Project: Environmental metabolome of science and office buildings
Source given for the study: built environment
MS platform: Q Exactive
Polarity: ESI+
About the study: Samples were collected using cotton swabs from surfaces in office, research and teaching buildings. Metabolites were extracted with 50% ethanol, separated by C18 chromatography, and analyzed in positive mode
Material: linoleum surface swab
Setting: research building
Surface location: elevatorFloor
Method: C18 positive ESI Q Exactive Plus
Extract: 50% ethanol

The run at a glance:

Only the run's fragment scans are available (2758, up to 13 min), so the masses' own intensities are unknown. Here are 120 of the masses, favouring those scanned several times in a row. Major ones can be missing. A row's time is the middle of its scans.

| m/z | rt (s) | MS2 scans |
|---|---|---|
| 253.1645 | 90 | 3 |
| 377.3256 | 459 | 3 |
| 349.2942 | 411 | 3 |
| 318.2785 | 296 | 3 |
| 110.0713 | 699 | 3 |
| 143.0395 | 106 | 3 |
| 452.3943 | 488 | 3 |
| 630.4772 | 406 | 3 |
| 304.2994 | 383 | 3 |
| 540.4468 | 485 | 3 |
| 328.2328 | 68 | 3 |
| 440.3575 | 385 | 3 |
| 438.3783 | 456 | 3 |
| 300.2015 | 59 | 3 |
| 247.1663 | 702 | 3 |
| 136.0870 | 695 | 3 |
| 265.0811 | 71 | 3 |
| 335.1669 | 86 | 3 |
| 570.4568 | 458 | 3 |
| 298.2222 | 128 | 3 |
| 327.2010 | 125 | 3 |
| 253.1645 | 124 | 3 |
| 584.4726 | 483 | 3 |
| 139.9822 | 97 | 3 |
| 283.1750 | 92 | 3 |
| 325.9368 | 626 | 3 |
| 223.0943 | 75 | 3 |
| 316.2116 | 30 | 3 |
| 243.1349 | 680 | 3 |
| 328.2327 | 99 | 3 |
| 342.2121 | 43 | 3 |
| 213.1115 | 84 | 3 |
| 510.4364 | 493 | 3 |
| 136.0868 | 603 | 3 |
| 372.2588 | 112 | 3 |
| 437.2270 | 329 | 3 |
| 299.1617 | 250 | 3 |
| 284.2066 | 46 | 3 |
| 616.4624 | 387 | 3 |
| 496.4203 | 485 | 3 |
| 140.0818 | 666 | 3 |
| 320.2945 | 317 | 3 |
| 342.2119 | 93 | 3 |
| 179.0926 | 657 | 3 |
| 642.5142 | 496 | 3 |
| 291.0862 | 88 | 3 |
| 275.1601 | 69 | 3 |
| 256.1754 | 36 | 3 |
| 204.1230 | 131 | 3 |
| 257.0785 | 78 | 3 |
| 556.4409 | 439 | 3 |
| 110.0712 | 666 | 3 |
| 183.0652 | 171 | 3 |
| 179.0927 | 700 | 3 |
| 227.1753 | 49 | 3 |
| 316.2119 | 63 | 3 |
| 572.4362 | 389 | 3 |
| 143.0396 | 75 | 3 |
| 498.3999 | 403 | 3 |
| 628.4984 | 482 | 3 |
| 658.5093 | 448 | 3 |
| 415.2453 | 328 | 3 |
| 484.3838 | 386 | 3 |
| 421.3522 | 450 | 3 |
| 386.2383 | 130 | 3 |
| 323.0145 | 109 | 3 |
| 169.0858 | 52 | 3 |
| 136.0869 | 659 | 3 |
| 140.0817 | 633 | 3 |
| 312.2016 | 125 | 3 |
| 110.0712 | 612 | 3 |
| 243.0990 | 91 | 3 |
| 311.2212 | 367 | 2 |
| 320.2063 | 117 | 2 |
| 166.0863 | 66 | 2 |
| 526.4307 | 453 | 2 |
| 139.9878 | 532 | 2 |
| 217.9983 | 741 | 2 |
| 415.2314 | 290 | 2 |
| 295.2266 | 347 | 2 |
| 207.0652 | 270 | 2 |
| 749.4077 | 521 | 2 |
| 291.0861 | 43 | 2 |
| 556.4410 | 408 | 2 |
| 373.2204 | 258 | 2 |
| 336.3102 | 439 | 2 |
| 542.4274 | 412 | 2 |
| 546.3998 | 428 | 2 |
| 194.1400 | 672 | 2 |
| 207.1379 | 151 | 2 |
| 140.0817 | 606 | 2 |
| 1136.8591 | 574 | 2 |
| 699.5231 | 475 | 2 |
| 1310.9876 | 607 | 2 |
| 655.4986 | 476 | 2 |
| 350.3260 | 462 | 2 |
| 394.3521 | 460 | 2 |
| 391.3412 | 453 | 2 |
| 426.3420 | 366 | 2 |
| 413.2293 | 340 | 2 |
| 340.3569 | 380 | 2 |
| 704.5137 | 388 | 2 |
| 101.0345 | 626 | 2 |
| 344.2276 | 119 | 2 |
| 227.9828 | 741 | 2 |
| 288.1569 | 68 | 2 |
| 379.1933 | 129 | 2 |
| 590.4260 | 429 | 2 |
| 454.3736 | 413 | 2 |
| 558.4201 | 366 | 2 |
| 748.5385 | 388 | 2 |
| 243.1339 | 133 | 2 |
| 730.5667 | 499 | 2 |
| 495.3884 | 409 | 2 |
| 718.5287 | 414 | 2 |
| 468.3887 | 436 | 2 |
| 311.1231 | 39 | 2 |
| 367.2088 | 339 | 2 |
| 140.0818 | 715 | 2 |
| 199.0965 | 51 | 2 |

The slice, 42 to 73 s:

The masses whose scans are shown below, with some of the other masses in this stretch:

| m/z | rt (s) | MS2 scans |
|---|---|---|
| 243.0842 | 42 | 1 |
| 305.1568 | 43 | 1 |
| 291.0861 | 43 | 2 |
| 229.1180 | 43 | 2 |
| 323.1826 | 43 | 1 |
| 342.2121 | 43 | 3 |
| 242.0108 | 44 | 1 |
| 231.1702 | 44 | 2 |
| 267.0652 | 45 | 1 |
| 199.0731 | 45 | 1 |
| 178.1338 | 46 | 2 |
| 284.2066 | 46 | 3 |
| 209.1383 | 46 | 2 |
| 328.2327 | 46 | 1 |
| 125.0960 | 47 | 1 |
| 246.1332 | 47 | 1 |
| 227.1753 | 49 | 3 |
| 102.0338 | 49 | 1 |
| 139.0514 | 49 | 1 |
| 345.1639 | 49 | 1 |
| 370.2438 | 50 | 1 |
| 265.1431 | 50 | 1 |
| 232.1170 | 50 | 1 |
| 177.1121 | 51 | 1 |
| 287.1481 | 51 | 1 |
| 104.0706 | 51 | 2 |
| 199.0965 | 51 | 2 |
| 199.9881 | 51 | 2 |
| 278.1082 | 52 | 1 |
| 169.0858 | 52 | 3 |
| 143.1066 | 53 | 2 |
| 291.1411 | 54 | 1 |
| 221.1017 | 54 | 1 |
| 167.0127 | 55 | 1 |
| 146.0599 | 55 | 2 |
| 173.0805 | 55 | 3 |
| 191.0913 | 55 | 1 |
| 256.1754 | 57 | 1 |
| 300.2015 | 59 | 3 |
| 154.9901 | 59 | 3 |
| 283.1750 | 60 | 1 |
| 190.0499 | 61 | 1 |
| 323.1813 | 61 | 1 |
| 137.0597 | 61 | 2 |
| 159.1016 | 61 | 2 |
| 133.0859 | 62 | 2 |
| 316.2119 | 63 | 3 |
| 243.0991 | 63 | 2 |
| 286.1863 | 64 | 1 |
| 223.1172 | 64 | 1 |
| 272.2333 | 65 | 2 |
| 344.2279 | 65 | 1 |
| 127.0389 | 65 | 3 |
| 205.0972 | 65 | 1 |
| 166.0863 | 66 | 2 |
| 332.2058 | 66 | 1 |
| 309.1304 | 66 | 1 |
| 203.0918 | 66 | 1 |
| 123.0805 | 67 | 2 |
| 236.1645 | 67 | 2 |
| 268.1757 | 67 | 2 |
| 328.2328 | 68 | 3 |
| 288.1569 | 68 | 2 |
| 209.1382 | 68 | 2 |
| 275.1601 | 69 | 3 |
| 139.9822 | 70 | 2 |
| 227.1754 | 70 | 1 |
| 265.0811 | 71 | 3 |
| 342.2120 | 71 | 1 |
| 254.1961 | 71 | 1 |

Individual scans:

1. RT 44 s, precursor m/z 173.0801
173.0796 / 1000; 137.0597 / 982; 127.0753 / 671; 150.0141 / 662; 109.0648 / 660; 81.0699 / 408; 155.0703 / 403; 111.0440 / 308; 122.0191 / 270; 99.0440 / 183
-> The ion is C8H13O4+. Confidence 0.99.

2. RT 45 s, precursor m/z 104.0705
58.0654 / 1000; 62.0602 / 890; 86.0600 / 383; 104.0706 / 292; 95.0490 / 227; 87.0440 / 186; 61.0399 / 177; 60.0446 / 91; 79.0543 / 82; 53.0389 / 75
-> The ion is C4H10NO2+. Confidence 0.92.
Possible structures for C4H9NO2 [M+H]+ (probability): N-(2-Hydroxyethyl)acetamide, CC(=O)NCCO (20%); something else (80%)

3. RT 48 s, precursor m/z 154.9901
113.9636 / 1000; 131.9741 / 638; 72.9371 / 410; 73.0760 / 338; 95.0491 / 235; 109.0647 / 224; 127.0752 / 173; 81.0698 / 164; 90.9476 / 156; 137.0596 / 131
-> Reads as iron adduct ion (FeC4H7N2O+). Confidence 0.96.

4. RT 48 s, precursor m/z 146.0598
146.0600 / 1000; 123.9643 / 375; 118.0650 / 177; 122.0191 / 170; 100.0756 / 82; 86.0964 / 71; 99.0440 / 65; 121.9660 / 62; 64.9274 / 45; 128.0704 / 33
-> Losses from the precursor: CO to 118.0650. Tentative composition C9H8NO+. This scan alone may not settle the call.

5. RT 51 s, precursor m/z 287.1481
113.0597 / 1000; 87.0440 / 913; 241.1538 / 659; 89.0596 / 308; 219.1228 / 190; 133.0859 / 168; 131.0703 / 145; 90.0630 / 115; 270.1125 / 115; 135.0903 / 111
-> [M+H]+ of C14H22O6; best candidate, uncertain: C=C(C)C(=O)OCCOCCOCCOC(=O)C(=C)C. This scan alone may not settle the call. Confidence 0.70.
Possible structures for C14H22O6 [M+H]+ (probability): C=C(C)C(=O)OCCOCCOCCOC(=O)C(=C)C (70%); something else (30%)

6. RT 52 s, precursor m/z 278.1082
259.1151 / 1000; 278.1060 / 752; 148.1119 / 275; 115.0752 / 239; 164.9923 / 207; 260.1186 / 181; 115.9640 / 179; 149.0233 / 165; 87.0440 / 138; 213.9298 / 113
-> No confident match or formula.

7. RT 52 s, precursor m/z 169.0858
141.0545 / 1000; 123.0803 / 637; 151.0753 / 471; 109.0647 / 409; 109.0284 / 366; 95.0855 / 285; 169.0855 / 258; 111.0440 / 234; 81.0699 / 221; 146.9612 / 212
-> The ion is C9H13O3+. Confidence 1.00.

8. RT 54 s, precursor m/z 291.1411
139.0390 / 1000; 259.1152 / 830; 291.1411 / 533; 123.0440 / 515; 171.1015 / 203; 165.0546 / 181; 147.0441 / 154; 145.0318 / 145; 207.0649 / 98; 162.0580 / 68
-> Losses from the precursor: CH4O to 259.1152. Low-mass fragments fit 123.0440 C7H7O2+. Ranked ion formulas (unconfirmed): C11H24NaO7+, score 0.20.

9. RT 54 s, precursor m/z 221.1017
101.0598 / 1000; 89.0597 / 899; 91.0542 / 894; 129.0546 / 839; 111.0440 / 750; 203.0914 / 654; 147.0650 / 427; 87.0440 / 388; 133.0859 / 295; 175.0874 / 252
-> The ion is C9H17O6+. Confidence 1.00.

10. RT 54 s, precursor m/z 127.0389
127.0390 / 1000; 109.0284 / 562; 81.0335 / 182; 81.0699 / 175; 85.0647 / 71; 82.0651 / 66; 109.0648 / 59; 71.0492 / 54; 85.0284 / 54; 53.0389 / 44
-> The ion is C6H7O3+. Confidence 1.00.

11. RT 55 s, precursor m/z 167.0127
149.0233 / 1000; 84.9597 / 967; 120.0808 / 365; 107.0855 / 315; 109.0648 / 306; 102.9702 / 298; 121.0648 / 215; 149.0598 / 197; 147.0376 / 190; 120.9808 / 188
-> Likely inorganic or metal-containing ion. This scan alone may not settle the call. Confidence 0.78.

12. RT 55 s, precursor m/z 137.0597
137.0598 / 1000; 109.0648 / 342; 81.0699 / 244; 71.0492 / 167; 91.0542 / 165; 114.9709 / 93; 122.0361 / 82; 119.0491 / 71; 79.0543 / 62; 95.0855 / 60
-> The ion is C8H9O2+. Confidence 1.00.

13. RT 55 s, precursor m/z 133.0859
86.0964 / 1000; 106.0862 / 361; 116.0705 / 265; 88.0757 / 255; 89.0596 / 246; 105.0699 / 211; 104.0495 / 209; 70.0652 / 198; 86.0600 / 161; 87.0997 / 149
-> Low-mass fragments fit 89.0596 C4H9O2+, 88.0757 C4H10NO+, 86.0600 C4H8NO+, 70.0652 C4H8N+.

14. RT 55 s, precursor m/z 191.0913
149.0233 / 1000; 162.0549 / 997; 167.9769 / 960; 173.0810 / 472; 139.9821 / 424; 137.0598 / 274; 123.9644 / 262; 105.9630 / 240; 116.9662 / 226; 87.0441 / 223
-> Losses from the precursor: H2O to 173.0810, 3 H2O to 137.0598. Tentative composition C8H15O5+. Much of the strong signal is not assigned to this ion.

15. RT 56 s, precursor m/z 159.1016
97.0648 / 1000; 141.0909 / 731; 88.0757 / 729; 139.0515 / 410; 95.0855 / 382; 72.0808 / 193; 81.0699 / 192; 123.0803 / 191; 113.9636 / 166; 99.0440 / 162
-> Ion C8H15O3+, likely [M+H]+ of C8H14O3; structure open. Confidence 0.98.

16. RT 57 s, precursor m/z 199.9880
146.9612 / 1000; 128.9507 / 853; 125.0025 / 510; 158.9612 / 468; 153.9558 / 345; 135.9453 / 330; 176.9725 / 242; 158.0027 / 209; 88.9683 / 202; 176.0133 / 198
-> Reads as iron adduct ion (FeC5H8N2O3+). Confidence 0.95.

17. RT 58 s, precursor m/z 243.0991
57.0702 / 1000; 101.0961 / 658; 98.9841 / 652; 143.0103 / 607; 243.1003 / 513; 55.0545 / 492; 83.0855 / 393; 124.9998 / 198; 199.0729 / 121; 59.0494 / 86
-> Likely 2-butoxyethyl 2-hydroxyethyl hydrogen phosphate, CCCCOCCOP(=O)(O)OCCO (C8H19O6P, [M+H]+). Confidence 0.71. Class: Organic phosphoric acids and derivatives.
Possible structures for C8H19O6P [M+H]+ (probability): 2-butoxyethyl 2-hydroxyethyl hydrogen phosphate, CCCCOCCOP(=O)(O)OCCO (71%); 2-(2-butoxyethoxy)ethyl dihydrogen phosphate, CCCCOCCOCCOP(=O)(O)O (5%); something else (24%)

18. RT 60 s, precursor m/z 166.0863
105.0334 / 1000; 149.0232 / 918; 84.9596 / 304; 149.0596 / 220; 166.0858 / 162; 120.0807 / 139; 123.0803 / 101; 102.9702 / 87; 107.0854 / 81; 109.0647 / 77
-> Losses from the precursor: NH3 to 149.0596, HNCO to 123.0803, CH2O2 to 120.0807. Ion C9H12NO2+, likely [M+H]+ of C9H11NO2; structure open. Confidence 0.86.
Possible structures for C9H11NO2 [M+H]+ (probability): 2-aminoethyl benzoate, NCCOC(=O)c1ccccc1 (18%); something else (82%)

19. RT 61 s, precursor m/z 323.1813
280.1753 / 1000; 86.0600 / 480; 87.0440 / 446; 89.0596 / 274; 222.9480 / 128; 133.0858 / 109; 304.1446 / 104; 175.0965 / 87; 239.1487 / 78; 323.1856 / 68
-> Losses from the precursor: HNCO to 280.1753. Low-mass fragments fit 89.0596 C4H9O2+, 87.0440 C4H7O2+, 86.0600 C4H8NO+. Ranked ion formulas (unconfirmed): C13H27N2O7+, score 0.37.

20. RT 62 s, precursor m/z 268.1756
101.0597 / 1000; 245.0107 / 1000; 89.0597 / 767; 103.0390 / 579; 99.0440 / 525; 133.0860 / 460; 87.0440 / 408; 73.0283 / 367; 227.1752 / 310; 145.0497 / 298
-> Tentative composition C11H26NO6+. This scan alone may not settle the call. Confidence 0.76.

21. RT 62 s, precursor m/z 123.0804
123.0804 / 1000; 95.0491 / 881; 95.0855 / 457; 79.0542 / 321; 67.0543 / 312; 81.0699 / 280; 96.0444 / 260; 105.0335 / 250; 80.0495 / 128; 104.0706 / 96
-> Losses from the precursor: CO to 95.0855, C2H4 to 95.0491, C2H2O to 81.0699. Ion C8H11O+, likely [M+H]+ of C8H10O; structure open. Confidence 0.85.

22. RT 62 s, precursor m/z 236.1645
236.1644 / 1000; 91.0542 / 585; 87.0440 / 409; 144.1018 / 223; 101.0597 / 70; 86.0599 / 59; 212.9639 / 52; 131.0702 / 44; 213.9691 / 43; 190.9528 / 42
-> The ion is C14H22NO2+. Confidence 1.00.

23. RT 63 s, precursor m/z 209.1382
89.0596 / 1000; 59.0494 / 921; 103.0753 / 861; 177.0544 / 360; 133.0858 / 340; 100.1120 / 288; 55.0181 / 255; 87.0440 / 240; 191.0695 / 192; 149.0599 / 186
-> [M+H]+ of C9H20O5; a weak lead is COCCOCCOCCOCCO or something close to it. Confidence 0.51.
Possible structures for C9H20O5 [M+H]+ (probability): COCCOCCOCCOCCO (42%); something else (58%)

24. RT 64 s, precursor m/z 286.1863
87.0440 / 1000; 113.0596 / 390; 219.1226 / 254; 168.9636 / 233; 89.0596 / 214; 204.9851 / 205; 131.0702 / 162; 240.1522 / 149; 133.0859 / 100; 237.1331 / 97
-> Tentative composition C11H28NO7+. This ion alone may not settle the call. Confidence 0.53.

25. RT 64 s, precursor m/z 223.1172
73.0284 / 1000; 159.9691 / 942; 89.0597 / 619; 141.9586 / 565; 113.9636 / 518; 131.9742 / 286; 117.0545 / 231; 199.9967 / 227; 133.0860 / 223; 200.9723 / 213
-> [M+H]+ of C9H18O6; a weak lead is 2-[2-[2-(2-hydroxyethoxy)ethoxy]ethoxy]ethyl formate, O=COCCOCCOCCOCCO or something close to it.

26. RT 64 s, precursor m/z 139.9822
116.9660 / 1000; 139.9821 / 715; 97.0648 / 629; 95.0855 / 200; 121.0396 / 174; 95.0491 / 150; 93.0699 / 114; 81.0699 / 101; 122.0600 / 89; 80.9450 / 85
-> No confident match or formula.

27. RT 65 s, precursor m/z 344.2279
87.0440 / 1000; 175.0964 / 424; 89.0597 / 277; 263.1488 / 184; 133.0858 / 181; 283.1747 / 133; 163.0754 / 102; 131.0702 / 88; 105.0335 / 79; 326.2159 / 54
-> Likely heptaethylene glycol, OCCOCCOCCOCCOCCOCCOCCO (C14H30O8, [M+NH4]+). Confidence 0.82. Class: Organooxygen compounds.
Possible structures for C14H30O8 [M+NH4]+ (probability): heptaethylene glycol, OCCOCCOCCOCCOCCOCCOCCO (82%); something else (18%)

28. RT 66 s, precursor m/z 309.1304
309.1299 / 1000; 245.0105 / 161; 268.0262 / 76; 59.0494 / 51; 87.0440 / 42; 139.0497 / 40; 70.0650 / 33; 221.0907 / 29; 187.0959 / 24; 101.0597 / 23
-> Low-mass fragments fit 139.0497 C6H7N2O2+, 101.0597 C5H9O2+, 87.0440 C4H7O2+, 70.0650 C4H8N+, 59.0494 C3H7O+.

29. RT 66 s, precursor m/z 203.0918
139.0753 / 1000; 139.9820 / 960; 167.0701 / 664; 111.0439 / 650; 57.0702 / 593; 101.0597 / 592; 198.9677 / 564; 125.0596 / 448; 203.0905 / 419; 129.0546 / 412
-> Losses from the precursor: 2 H2O to 167.0701, CH2O2 + H2O to 139.0753. Low-mass fragments fit 139.0753 C8H11O2+, 125.0596 C7H9O2+, 111.0439 C6H7O2+, 101.0597 C5H9O2+, 57.0702 C4H9+.

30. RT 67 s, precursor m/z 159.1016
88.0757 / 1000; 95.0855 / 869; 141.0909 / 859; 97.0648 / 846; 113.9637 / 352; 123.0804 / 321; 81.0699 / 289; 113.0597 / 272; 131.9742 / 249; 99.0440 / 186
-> Losses from the precursor: H2O to 141.0909, 2 H2O to 123.0804, C2H6O to 113.0597, CH2O2 + H2O to 95.0855. Ion C8H15O3+, likely [M+H]+ of C8H14O3; structure open. Confidence 0.98.

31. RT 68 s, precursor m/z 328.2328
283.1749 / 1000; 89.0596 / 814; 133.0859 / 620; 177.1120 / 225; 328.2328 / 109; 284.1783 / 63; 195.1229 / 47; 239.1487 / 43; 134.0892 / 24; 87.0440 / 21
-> Losses from the precursor: C2H7N to 283.1749. [M+NH4]+ of C14H30O7; best candidate, uncertain: CCOCCOCCOCCOCCOCCOCCO. Confidence 0.63. Class: Organooxygen compounds.
Possible structures for C14H30O7 [M+NH4]+ (probability): CCOCCOCCOCCOCCOCCOCCO (63%); something else (37%)

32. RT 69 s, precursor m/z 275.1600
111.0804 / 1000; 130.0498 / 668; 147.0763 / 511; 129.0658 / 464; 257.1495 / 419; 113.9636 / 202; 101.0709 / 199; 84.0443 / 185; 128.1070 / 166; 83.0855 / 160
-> Ion C12H23N2O5+, likely [M+H]+ of C12H22N2O5; structure open. Confidence 0.98. Class: Carboxylic acids and derivatives.
Possible structures for C12H22N2O5 [M+H]+ (probability): N(2)-(3-hydroxy-3-methylhexanoyl)-glutamine, CCCC(C)(O)CC(=O)NC(CCC(N)=O)C(=O)O (10%); 5-amino-2-(3-hydroxyheptanoylamino)-5-oxopentanoic acid, CCCCC(O)CC(=O)NC(CCC(N)=O)C(=O)O (in silico) (3%); something else (87%)

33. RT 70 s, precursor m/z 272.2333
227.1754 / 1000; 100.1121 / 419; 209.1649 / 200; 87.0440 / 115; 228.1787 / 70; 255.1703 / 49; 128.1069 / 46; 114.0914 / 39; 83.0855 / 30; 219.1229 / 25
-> Losses from the precursor: C2H7N to 227.1754. Low-mass fragments fit 100.1121 C6H14N+, 87.0440 C4H7O2+. Ranked ion formulas (unconfirmed): C14H30N3O2+, score 0.76. The first would be C14H29N3O2 as [M+H]+.

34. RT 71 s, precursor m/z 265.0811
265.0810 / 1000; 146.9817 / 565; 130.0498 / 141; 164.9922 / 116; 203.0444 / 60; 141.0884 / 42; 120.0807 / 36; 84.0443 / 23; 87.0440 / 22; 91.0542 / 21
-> [M+Na]+ of C8H19O6P; a weak lead is 2-butoxyethyl 2-hydroxyethyl hydrogen phosphate, CCCCOCCOP(=O)(O)OCCO or something close to it. Confidence 0.50.
Possible structures for C8H19O6P [M+Na]+ (probability): 2-butoxyethyl 2-hydroxyethyl hydrogen phosphate, CCCCOCCOP(=O)(O)OCCO (42%); something else (58%)

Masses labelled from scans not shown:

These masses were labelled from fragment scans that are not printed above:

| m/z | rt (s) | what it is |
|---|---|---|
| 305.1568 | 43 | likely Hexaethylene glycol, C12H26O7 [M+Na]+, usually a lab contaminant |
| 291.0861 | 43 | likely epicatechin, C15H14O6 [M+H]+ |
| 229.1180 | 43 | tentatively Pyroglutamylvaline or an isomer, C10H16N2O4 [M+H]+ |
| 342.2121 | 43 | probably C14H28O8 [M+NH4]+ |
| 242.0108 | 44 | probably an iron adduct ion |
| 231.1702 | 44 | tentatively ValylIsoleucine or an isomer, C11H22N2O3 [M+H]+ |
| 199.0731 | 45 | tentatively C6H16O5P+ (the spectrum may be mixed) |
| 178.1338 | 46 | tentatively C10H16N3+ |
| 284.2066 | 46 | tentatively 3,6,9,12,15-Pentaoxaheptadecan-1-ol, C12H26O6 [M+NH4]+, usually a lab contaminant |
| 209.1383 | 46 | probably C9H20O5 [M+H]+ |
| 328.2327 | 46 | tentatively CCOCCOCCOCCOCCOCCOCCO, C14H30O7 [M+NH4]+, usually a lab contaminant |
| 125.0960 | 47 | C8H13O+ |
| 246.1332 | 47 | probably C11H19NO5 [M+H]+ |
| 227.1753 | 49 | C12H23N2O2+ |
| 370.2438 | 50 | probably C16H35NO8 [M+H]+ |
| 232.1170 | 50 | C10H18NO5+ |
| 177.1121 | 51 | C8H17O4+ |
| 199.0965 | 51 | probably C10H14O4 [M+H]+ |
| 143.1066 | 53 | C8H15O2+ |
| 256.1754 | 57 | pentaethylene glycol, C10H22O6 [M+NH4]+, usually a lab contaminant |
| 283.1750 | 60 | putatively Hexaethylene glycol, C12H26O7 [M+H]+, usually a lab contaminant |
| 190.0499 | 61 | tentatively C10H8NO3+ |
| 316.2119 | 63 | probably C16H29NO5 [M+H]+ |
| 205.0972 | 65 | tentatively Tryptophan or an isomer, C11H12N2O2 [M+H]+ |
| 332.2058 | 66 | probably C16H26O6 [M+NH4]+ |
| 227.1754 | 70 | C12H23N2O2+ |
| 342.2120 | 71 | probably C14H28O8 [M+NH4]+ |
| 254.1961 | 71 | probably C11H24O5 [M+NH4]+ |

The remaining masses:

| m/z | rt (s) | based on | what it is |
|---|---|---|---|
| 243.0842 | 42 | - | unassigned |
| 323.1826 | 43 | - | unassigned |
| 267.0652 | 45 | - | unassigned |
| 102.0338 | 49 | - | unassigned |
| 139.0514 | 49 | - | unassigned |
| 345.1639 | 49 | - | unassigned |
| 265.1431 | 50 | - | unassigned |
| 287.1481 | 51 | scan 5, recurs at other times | tentatively C=C(C)C(=O)OCCOCCOCCOC(=O)C(=C)C, C14H22O6 [M+H]+, usually a lab contaminant (perhaps background, or a peak's tail) |
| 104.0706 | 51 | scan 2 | C4H10NO2+ |
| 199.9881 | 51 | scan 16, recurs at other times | probably an iron adduct ion (perhaps background, or a peak's tail) |
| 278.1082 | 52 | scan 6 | unassigned |
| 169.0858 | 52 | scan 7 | C9H13O3+ |
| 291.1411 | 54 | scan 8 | unassigned |
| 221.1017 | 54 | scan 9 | C9H17O6+ |
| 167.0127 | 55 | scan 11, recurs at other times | probably an inorganic or metal-containing ion (perhaps background, or a peak's tail) |
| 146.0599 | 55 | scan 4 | tentatively C9H8NO+ |
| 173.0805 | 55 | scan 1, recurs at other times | C8H13O4+ (perhaps background, or a peak's tail) |
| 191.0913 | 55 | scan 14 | tentatively C8H15O5+ (the spectrum may be mixed) |
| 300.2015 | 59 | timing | probably [M+NH4]+ of the molecule that gives 283.1750 (putatively Hexaethylene glycol), usually a lab contaminant |
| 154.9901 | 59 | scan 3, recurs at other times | probably an iron adduct ion (perhaps background, or a peak's tail) |
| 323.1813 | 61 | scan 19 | unassigned |
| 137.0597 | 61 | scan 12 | C8H9O2+ |
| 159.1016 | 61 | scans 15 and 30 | probably C8H14O3 [M+H]+ |
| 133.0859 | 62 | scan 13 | unassigned |
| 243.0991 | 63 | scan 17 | likely 2-butoxyethyl 2-hydroxyethyl hydrogen phosphate, C8H19O6P [M+H]+, usually a lab contaminant |
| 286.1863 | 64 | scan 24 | tentatively C11H28NO7+ |
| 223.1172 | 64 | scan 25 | tentatively 2-[2-[2-(2-hydroxyethoxy)ethoxy]ethoxy]ethyl formate or an isomer, C9H18O6 [M+H]+, usually a lab contaminant |
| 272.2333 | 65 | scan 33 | unassigned |
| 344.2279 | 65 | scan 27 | likely heptaethylene glycol, C14H30O8 [M+NH4]+, usually a lab contaminant |
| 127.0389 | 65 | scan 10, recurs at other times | C6H7O3+ (perhaps background, or a peak's tail) |
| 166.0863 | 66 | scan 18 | probably C9H11NO2 [M+H]+ |
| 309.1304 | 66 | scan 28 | unassigned |
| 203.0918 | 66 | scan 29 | unassigned |
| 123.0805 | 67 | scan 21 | probably C8H10O [M+H]+ |
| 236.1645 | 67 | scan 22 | C14H22NO2+ |
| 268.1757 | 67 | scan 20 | tentatively C11H26NO6+ |
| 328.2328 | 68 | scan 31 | tentatively CCOCCOCCOCCOCCOCCOCCO, C14H30O7 [M+NH4]+, usually a lab contaminant |
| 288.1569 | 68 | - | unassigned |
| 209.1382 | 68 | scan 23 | tentatively COCCOCCOCCOCCO or an isomer, C9H20O5 [M+H]+, usually a lab contaminant |
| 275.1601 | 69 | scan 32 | probably C12H22N2O5 [M+H]+ |
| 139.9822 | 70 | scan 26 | unassigned |
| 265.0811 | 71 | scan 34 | tentatively 2-butoxyethyl 2-hydroxyethyl hydrogen phosphate or an isomer, C8H19O6P [M+Na]+, usually a lab contaminant |

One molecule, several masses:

- At 60 s, 2 masses probably come from one molecule, putatively Hexaethylene glycol (C12H26O7), usually a lab contaminant: 283.1750 [M+H]+ and 300.2015 [M+NH4]+.